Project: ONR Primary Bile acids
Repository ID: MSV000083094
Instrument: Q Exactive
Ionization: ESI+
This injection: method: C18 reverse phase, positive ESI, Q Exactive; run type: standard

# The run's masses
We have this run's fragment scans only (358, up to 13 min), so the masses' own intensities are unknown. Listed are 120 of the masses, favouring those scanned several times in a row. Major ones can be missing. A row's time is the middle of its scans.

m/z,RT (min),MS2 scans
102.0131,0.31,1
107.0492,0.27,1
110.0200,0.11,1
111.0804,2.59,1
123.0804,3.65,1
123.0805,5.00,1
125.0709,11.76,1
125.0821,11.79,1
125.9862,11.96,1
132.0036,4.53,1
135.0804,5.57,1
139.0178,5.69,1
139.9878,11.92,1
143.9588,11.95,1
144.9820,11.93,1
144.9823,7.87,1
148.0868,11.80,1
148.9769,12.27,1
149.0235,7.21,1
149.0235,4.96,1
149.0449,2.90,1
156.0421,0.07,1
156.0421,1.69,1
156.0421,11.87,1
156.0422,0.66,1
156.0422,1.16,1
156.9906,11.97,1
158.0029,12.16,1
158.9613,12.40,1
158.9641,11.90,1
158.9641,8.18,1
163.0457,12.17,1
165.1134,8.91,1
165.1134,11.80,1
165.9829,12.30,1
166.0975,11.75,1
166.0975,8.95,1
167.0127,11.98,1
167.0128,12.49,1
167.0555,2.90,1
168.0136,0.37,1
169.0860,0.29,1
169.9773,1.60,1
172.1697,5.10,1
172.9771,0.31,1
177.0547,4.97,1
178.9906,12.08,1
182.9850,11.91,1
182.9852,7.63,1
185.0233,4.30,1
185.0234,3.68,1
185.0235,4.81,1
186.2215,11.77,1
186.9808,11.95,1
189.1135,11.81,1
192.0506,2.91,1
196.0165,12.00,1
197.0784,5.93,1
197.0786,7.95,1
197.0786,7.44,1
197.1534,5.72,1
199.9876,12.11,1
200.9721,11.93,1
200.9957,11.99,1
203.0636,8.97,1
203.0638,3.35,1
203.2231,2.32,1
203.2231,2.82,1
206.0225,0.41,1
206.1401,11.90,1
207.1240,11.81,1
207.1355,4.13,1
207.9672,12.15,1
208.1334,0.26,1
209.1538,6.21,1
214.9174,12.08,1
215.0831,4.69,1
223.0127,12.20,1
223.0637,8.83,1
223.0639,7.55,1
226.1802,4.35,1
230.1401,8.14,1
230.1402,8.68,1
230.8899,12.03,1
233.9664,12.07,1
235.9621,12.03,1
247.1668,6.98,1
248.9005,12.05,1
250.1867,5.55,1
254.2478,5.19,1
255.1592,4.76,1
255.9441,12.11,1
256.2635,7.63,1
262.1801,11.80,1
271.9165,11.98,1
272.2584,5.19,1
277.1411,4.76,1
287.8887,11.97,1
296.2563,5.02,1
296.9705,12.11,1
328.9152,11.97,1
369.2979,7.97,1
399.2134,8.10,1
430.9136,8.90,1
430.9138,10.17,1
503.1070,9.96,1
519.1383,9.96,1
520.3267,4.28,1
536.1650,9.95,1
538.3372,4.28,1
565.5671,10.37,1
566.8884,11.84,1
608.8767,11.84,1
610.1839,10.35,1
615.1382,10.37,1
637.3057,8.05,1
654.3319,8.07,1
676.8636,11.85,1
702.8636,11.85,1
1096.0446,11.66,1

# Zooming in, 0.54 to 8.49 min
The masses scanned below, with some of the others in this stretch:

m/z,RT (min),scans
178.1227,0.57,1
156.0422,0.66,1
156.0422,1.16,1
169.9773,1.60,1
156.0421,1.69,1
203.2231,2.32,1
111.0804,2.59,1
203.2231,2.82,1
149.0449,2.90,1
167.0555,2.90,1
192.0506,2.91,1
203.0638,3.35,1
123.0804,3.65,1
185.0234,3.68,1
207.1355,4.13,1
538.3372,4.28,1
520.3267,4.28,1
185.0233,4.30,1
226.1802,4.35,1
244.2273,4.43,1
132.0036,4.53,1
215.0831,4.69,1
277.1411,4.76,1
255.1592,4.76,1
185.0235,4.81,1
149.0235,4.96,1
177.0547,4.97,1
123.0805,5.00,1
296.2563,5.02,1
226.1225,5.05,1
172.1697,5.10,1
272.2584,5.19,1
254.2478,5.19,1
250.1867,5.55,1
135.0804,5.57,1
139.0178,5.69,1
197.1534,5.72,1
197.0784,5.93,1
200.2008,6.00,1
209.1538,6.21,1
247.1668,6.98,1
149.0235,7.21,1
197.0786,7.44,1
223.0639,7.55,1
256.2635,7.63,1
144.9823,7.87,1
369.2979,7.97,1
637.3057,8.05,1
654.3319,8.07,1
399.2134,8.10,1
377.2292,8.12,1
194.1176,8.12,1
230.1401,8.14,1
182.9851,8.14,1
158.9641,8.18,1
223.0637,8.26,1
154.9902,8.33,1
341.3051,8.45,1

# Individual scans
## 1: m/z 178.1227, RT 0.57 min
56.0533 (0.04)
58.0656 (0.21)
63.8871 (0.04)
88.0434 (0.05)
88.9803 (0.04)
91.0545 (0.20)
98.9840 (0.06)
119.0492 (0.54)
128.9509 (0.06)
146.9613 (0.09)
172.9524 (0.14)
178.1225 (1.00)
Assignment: Composition C11H16NO+; not identified further.
Annotated peaks:
178.1225 = precursor
119.0492 = C8H7O+ (loss of C3H9N)
91.0545 = C7H7+ (loss of C4H9NO)
58.0656 = C3H8N+
Chance of each structure for C11H16NO [M]+:
(2-formylphenyl)methyl-trimethylazanium, C[N+](C)(C)Cc1ccccc1C=O (24%)
trimethyl(phenacyl)azanium, C[N+](C)(C)CC(=O)c1ccccc1 (14%)
(3-formylphenyl)methyl-trimethylazanium, C[N+](C)(C)Cc1cccc(C=O)c1 (11%)
(4-formylphenyl)methyl-trimethylazanium, C[N+](C)(C)Cc1ccc(C=O)cc1 (5%)
something else (46%)

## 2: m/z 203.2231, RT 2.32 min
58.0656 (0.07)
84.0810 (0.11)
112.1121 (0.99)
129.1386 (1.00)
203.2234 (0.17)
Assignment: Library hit: Spermine; C10H26N4; [M+H]+; NCCCNCCCCNCCCN. Compound class: Organic nitrogen compounds > Organonitrogen compounds.
Annotated peaks:
203.2234 = precursor
129.1386 = C7H17N2+ (loss of C3H10N2)
84.0810 = C5H10N+
58.0656 = C3H8N+

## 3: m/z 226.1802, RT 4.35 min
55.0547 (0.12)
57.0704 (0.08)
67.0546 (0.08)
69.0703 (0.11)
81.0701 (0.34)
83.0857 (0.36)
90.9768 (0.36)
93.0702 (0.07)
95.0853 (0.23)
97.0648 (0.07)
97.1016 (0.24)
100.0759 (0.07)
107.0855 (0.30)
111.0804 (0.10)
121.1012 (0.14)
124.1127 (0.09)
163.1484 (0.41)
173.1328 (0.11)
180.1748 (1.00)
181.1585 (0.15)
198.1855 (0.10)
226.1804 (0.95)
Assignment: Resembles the [M+H-H2O]+ spectrum of FA 13:1;O2 (m/z 227.1642); the precursor differs by +HN -O. Ion formula C13H24NO2+. Suggests O replaced by NH (such as acid to amide). The formula is firmer than the structure.
Annotated peaks:
226.1804 = precursor
181.1585 = C12H21O+ (loss of CH3NO)
180.1748 = C12H22N+ (loss of CH2O2)
163.1484 = C12H19+ (loss of CH5NO2)
124.1127 = C8H14N+
121.1012 = C9H13+
111.0804 = C7H11O+
107.0855 = C8H11+
100.0759 = C5H10NO+
97.1016 = C7H13+
97.0648 = C6H9O+
95.0853 = C7H11+
93.0702 = C7H9+
83.0857 = C6H11+
81.0701 = C6H9+
69.0703 = C5H9+
67.0546 = C5H7+
57.0704 = C4H9+
55.0547 = C4H7+

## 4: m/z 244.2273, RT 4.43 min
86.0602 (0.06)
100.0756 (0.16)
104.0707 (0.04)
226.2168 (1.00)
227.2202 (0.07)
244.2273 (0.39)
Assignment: Ion C14H30NO2+, likely [M+H]+ of C14H29NO2; structure open.
Annotated peaks:
244.2273 = precursor
226.2168 = C14H28NO+ (loss of H2O)
104.0707 = C4H10NO2+
100.0756 = C5H10NO+
86.0602 = C4H8NO+

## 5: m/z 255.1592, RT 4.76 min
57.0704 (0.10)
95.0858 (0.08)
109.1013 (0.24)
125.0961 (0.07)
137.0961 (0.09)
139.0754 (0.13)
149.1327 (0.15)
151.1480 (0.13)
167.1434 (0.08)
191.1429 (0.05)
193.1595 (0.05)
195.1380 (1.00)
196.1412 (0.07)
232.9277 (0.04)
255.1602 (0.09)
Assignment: Composition C14H23O4+; not identified further.
Annotated peaks:
255.1602 = precursor
195.1380 = C12H19O2+ (loss of C2H4O2)
193.1595 = C13H21O+ (loss of CH2O3)
191.1429 = C13H19O+ (loss of CH2O2 + H2O)
167.1434 = C11H19O+ (loss of C3H4O3)
151.1480 = C11H19+
149.1327 = C11H17+
139.0754 = C8H11O2+
137.0961 = C9H13O+
125.0961 = C8H13O+
109.1013 = C8H13+
95.0858 = C7H11+
57.0704 = C4H9+

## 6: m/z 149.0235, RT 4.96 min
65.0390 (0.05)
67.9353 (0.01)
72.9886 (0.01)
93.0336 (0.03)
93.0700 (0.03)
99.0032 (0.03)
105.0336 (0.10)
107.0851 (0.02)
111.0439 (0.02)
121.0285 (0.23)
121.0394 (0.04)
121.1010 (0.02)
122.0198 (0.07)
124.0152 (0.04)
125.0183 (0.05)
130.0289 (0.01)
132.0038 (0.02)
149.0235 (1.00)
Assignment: Composition C8H5O3+; not identified further.
Annotated peaks:
149.0235 = precursor
124.0152 = C6H4O3+•
121.0285 = C7H5O2+ (loss of CO)
105.0336 = C7H5O+ (loss of CO2)
93.0336 = C6H5O+ (loss of C2O2)
65.0390 = C5H5+ (loss of C3O3)

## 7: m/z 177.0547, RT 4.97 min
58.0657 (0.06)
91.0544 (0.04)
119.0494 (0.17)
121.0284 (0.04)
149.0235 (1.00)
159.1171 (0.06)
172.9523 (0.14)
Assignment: Composition C10H9O3+; not identified further.
Annotated peaks:
149.0235 = C8H5O3+ (loss of C2H4)
121.0284 = C7H5O2+ (loss of C3H4O)
119.0494 = C8H7O+ (loss of C2H2O2)
91.0544 = C7H7+ (loss of C3H2O3)
Chance of each structure for C10H10O4 [M+H-H2O]+:
Monoethyl phthalate, CCOC(=O)c1ccccc1C(=O)O (29%)
something else (71%)

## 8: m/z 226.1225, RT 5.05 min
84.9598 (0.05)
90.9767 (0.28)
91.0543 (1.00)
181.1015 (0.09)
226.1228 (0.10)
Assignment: Composition C15H16NO+; not identified further.
Annotated peaks:
226.1228 = precursor
181.1015 = C14H13+ (loss of CH3NO)
91.0543 = C7H7+

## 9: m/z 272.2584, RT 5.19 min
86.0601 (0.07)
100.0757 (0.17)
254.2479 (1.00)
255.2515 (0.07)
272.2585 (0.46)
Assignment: Ion C16H34NO2+, likely [M+H]+ of C16H33NO2; structure open.
Annotated peaks:
272.2585 = precursor
254.2479 = C16H32NO+ (loss of H2O)
100.0757 = C5H10NO+
86.0601 = C4H8NO+
Chance of each structure for C16H33NO2 [M+H]+:
CCCCCCCCCCCCN1CCOC(O)C1 (in silico) (11%)
something else (89%)

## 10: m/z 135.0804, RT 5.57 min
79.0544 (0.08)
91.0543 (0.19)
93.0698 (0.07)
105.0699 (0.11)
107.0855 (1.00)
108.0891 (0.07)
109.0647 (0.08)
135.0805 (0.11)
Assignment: Composition C9H11O+; not identified further. Likely class: Benzene and substituted derivatives.
Annotated peaks:
135.0805 = precursor
109.0647 = C7H9O+ (loss of C2H2)
107.0855 = C8H11+ (loss of CO)
105.0699 = C8H9+ (loss of CH2O)
93.0698 = C7H9+ (loss of C2H2O)
91.0543 = C7H7+ (loss of C2H4O)
79.0544 = C6H7+ (loss of C3H4O)

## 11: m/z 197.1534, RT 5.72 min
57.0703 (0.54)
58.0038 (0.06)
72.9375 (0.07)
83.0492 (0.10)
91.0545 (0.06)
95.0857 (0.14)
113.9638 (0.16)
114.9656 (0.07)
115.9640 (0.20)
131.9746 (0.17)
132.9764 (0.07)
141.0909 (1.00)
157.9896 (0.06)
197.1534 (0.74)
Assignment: Ion C12H21O2+, likely [M+H]+ of C12H20O2; structure open.
Annotated peaks:
197.1534 = precursor
141.0909 = C8H13O2+ (loss of C4H8)
95.0857 = C7H11+
91.0545 = C7H7+
83.0492 = C5H7O+
57.0703 = C4H9+
Chance of each structure for C12H20O2 [M+H]+:
2-tert-butyl-5,5-dimethylcyclohexane-1,3-dione, CC1(C)CC(=O)C(C(C)(C)C)C(=O)C1 (44%)
5,5-dimethyl-3-(2-methylpropoxy)cyclohex-2-en-1-one, CC(C)COC1=CC(=O)CC(C)(C)C1 (6%)
something else (50%)

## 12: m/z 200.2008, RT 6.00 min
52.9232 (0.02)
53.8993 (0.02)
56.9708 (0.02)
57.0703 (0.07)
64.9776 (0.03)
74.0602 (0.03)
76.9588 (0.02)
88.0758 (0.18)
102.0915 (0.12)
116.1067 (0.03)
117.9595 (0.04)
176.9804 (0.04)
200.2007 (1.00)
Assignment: Ion C12H26NO+, likely [M+H]+ of C12H25NO; structure open. Likely class: Fatty Acyls.
Annotated peaks:
200.2007 = precursor
116.1067 = C6H14NO+ (loss of C6H12)
102.0915 = C5H12NO+ (loss of C7H14)
88.0758 = C4H10NO+
74.0602 = C3H8NO+
57.0703 = C4H9+
Chance of each structure for C12H25NO [M+H]+:
Dodecanamide, CCCCCCCCCCCC(N)=O (38%)
N,N-Dimethyldecanamide, CCCCCCCCCC(=O)N(C)C (6%)
something else (56%)

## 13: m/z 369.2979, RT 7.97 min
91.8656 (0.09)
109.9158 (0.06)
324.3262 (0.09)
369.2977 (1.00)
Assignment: Composition C20H42NaO4+; not identified further. Another ion of the same compound would help confirm this.

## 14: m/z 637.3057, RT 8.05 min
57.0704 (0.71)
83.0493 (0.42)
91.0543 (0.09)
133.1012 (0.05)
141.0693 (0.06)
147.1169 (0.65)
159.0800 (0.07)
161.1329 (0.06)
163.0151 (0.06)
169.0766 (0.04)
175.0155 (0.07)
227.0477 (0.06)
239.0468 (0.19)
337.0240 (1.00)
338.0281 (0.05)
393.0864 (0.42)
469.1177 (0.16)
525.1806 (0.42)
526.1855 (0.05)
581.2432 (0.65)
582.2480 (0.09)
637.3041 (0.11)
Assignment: Tentative composition C33H51O8P2+.
Annotated peaks:
637.3041 = precursor
581.2432 = C29H43O8P2+ (loss of C4H8)
525.1806 = C25H35O8P2+
469.1177 = C21H27O8P2+
393.0864 = C15H23O8P2+
337.0240 = C11H15O8P2+
239.0468 = C11H12O4P+
227.0477 = C10H12O4P+
175.0155 = C6H8O4P+
163.0151 = C5H8O4P+
161.1329 = C12H17+
159.0800 = C11H11O+
147.1169 = C11H15+
141.0693 = C11H9+
133.1012 = C10H13+
91.0543 = C7H7+
83.0493 = C5H7O+
57.0704 = C4H9+
Chance of each structure for C33H50O8P2 [M+H]+:
CC(C)(C)c1ccc(OP2(=O)OCC3(CO2)COP(=O)(Oc2ccc(C(C)(C)C)cc2C(C)(C)C)OC3)c(C(C)(C)C)c1 (49%)
something else (51%)

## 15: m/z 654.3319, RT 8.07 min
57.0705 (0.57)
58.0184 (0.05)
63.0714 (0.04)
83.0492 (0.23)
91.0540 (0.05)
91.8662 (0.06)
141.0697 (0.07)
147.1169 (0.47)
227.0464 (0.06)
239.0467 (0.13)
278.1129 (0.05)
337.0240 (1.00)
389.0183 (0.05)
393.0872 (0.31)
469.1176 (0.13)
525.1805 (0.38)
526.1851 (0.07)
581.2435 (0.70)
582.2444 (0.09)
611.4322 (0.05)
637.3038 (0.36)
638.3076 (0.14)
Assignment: Tentative composition C33H54NO8P2+.
Annotated peaks:
637.3038 = C33H51O8P2+ (loss of NH3)
581.2435 = C29H43O8P2+ (loss of C4H11N)
525.1805 = C25H35O8P2+
469.1176 = C21H27O8P2+
393.0872 = C15H23O8P2+
337.0240 = C11H15O8P2+
239.0467 = C11H12O4P+
227.0464 = C10H12O4P+
147.1169 = C11H15+
141.0697 = C11H9+
91.0540 = C7H7+
83.0492 = C5H7O+
57.0705 = C4H9+
Chance of each structure for C33H50O8P2 [M+NH4]+:
CC(C)(C)c1ccc(OP2(=O)OCC3(CO2)COP(=O)(Oc2ccc(C(C)(C)C)cc2C(C)(C)C)OC3)c(C(C)(C)C)c1 (51%)
something else (49%)

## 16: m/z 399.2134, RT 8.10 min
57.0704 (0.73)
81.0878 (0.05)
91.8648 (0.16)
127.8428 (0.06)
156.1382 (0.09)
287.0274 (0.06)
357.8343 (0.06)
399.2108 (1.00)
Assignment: Unknown.

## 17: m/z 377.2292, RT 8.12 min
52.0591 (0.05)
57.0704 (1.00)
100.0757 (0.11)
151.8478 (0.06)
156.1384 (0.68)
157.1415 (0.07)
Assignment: Ranked ion formulas (unconfirmed): C17H33N2O7+, score 0.09.

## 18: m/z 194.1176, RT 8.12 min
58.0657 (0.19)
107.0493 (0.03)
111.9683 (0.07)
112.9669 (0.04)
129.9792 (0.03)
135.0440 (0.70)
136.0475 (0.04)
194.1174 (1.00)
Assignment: Tentatively (4-carboxyphenyl)methyl-trimethylazanium, C[N+](C)(C)Cc1ccc(C(=O)O)cc1 (C11H16NO2, [M]+).
Annotated peaks:
194.1174 = precursor
135.0440 = C8H7O2+ (loss of C3H9N)
107.0493 = C7H7O+ (loss of C4H9NO)
58.0657 = C3H8N+
Chance of each structure for C11H16NO2 [M]+:
(4-carboxyphenyl)methyl-trimethylazanium, C[N+](C)(C)Cc1ccc(C(=O)O)cc1 (58%)
(3-carboxyphenyl)methyl-trimethylazanium, C[N+](C)(C)Cc1cccc(C(=O)O)c1 (6%)
something else (36%)

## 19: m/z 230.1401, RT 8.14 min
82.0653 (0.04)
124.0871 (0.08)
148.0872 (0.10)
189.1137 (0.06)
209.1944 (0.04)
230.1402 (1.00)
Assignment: Composition C12H16N5+; not identified further.
Annotated peaks:
230.1402 = precursor
189.1137 = C10H13N4+ (loss of C2H3N)
148.0872 = C8H10N3+ (loss of C4H6N2)
124.0871 = C6H10N3+
82.0653 = C5H8N+

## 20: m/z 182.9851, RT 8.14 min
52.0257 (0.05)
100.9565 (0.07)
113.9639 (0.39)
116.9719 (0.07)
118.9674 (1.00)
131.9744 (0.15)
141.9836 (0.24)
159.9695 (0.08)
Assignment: Likely inorganic or metal-containing ion.

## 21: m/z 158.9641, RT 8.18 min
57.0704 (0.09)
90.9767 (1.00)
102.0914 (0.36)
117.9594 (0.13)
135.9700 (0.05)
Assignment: Likely salt cluster ion. A better scan would help confirm this.

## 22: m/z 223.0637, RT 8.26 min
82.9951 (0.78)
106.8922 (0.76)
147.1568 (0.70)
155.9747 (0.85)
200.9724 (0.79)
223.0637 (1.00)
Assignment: Likely inorganic or metal-containing ion. A better scan would help confirm this.

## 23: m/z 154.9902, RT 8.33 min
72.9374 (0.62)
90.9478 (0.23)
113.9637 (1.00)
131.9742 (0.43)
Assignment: Likely inorganic or metal-containing ion.

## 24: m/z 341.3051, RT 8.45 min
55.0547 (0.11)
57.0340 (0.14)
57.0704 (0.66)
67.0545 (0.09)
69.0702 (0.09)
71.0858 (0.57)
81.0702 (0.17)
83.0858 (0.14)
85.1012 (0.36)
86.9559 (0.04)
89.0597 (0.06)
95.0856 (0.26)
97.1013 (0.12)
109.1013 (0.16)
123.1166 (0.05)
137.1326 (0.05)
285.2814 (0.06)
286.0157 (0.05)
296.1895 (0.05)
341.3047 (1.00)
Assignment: Composition C21H41O3+; not identified further. Likely class: Glycerolipids.
Annotated peaks:
341.3047 = precursor
137.1326 = C10H17+
123.1166 = C9H15+
109.1013 = C8H13+
97.1013 = C7H13+
95.0856 = C7H11+
85.1012 = C6H13+
83.0858 = C6H11+
81.0702 = C6H9+
71.0858 = C5H11+
69.0702 = C5H9+
67.0545 = C5H7+
57.0704 = C4H9+
57.0340 = C3H5O+
55.0547 = C4H7+

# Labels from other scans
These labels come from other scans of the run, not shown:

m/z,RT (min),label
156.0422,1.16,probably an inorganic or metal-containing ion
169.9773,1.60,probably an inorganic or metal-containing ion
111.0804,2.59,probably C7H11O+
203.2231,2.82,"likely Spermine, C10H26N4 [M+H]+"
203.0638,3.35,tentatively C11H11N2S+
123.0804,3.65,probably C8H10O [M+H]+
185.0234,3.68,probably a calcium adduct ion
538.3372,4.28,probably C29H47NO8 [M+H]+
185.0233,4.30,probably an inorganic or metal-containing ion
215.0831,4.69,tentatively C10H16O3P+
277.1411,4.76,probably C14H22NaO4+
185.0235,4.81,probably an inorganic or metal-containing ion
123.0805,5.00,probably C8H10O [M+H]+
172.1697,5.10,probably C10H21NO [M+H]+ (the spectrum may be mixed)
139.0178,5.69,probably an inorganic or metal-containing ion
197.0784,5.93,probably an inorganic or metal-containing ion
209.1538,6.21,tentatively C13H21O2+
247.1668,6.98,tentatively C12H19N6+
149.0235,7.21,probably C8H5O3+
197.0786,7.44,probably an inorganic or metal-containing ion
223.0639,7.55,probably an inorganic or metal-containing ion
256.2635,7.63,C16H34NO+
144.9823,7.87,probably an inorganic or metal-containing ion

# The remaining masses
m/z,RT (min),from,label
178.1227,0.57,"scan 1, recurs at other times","C11H16NO+ (perhaps background, or a peak's tail)"
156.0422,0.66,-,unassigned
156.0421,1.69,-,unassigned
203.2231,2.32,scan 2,"putatively Spermine, C10H26N4 [M+H]+"
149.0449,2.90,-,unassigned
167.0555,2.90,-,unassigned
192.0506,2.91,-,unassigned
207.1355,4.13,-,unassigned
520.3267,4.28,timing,probably [M+H-H2O]+ of the molecule that gives 538.3372 (C29H47NO8)
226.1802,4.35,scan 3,C13H24NO2+
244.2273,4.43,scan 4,probably C14H29NO2 [M+H]+
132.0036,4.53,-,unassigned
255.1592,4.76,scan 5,C14H23O4+
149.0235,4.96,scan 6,C8H5O3+
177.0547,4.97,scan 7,C10H9O3+
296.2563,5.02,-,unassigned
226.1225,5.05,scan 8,C15H16NO+
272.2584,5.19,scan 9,probably C16H33NO2 [M+H]+
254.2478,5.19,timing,probably [M+H-H2O]+ of the molecule that gives 272.2584 (C16H33NO2)
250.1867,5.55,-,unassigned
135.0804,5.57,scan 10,C9H11O+
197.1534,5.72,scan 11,probably C12H20O2 [M+H]+
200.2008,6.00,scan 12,probably C12H25NO [M+H]+
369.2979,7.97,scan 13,probably C20H42NaO4+
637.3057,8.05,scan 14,tentatively C33H51O8P2+
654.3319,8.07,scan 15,tentatively C33H54NO8P2+
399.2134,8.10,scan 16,unassigned
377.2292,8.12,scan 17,unassigned
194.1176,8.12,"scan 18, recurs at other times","tentatively (4-carboxyphenyl)methyl-trimethylazanium, C11H16NO2 [M]+, usually a lab contaminant (perhaps background, or a peak's tail)"
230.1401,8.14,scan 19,C12H16N5+
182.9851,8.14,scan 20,probably an inorganic or metal-containing ion
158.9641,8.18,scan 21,probably a salt cluster ion
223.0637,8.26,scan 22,probably an inorganic or metal-containing ion
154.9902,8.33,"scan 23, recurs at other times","probably an inorganic or metal-containing ion (perhaps background, or a peak's tail)"
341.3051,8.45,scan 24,C21H41O3+

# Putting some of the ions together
- At 4.28 min, 2 masses probably come from one molecule, C29H47NO8: 538.3372 [M+H]+ and 520.3267 [M+H-H2O]+.
- At 5.19 min, 2 masses probably come from one molecule, C16H33NO2: 272.2584 [M+H]+ and 254.2478 [M+H-H2O]+.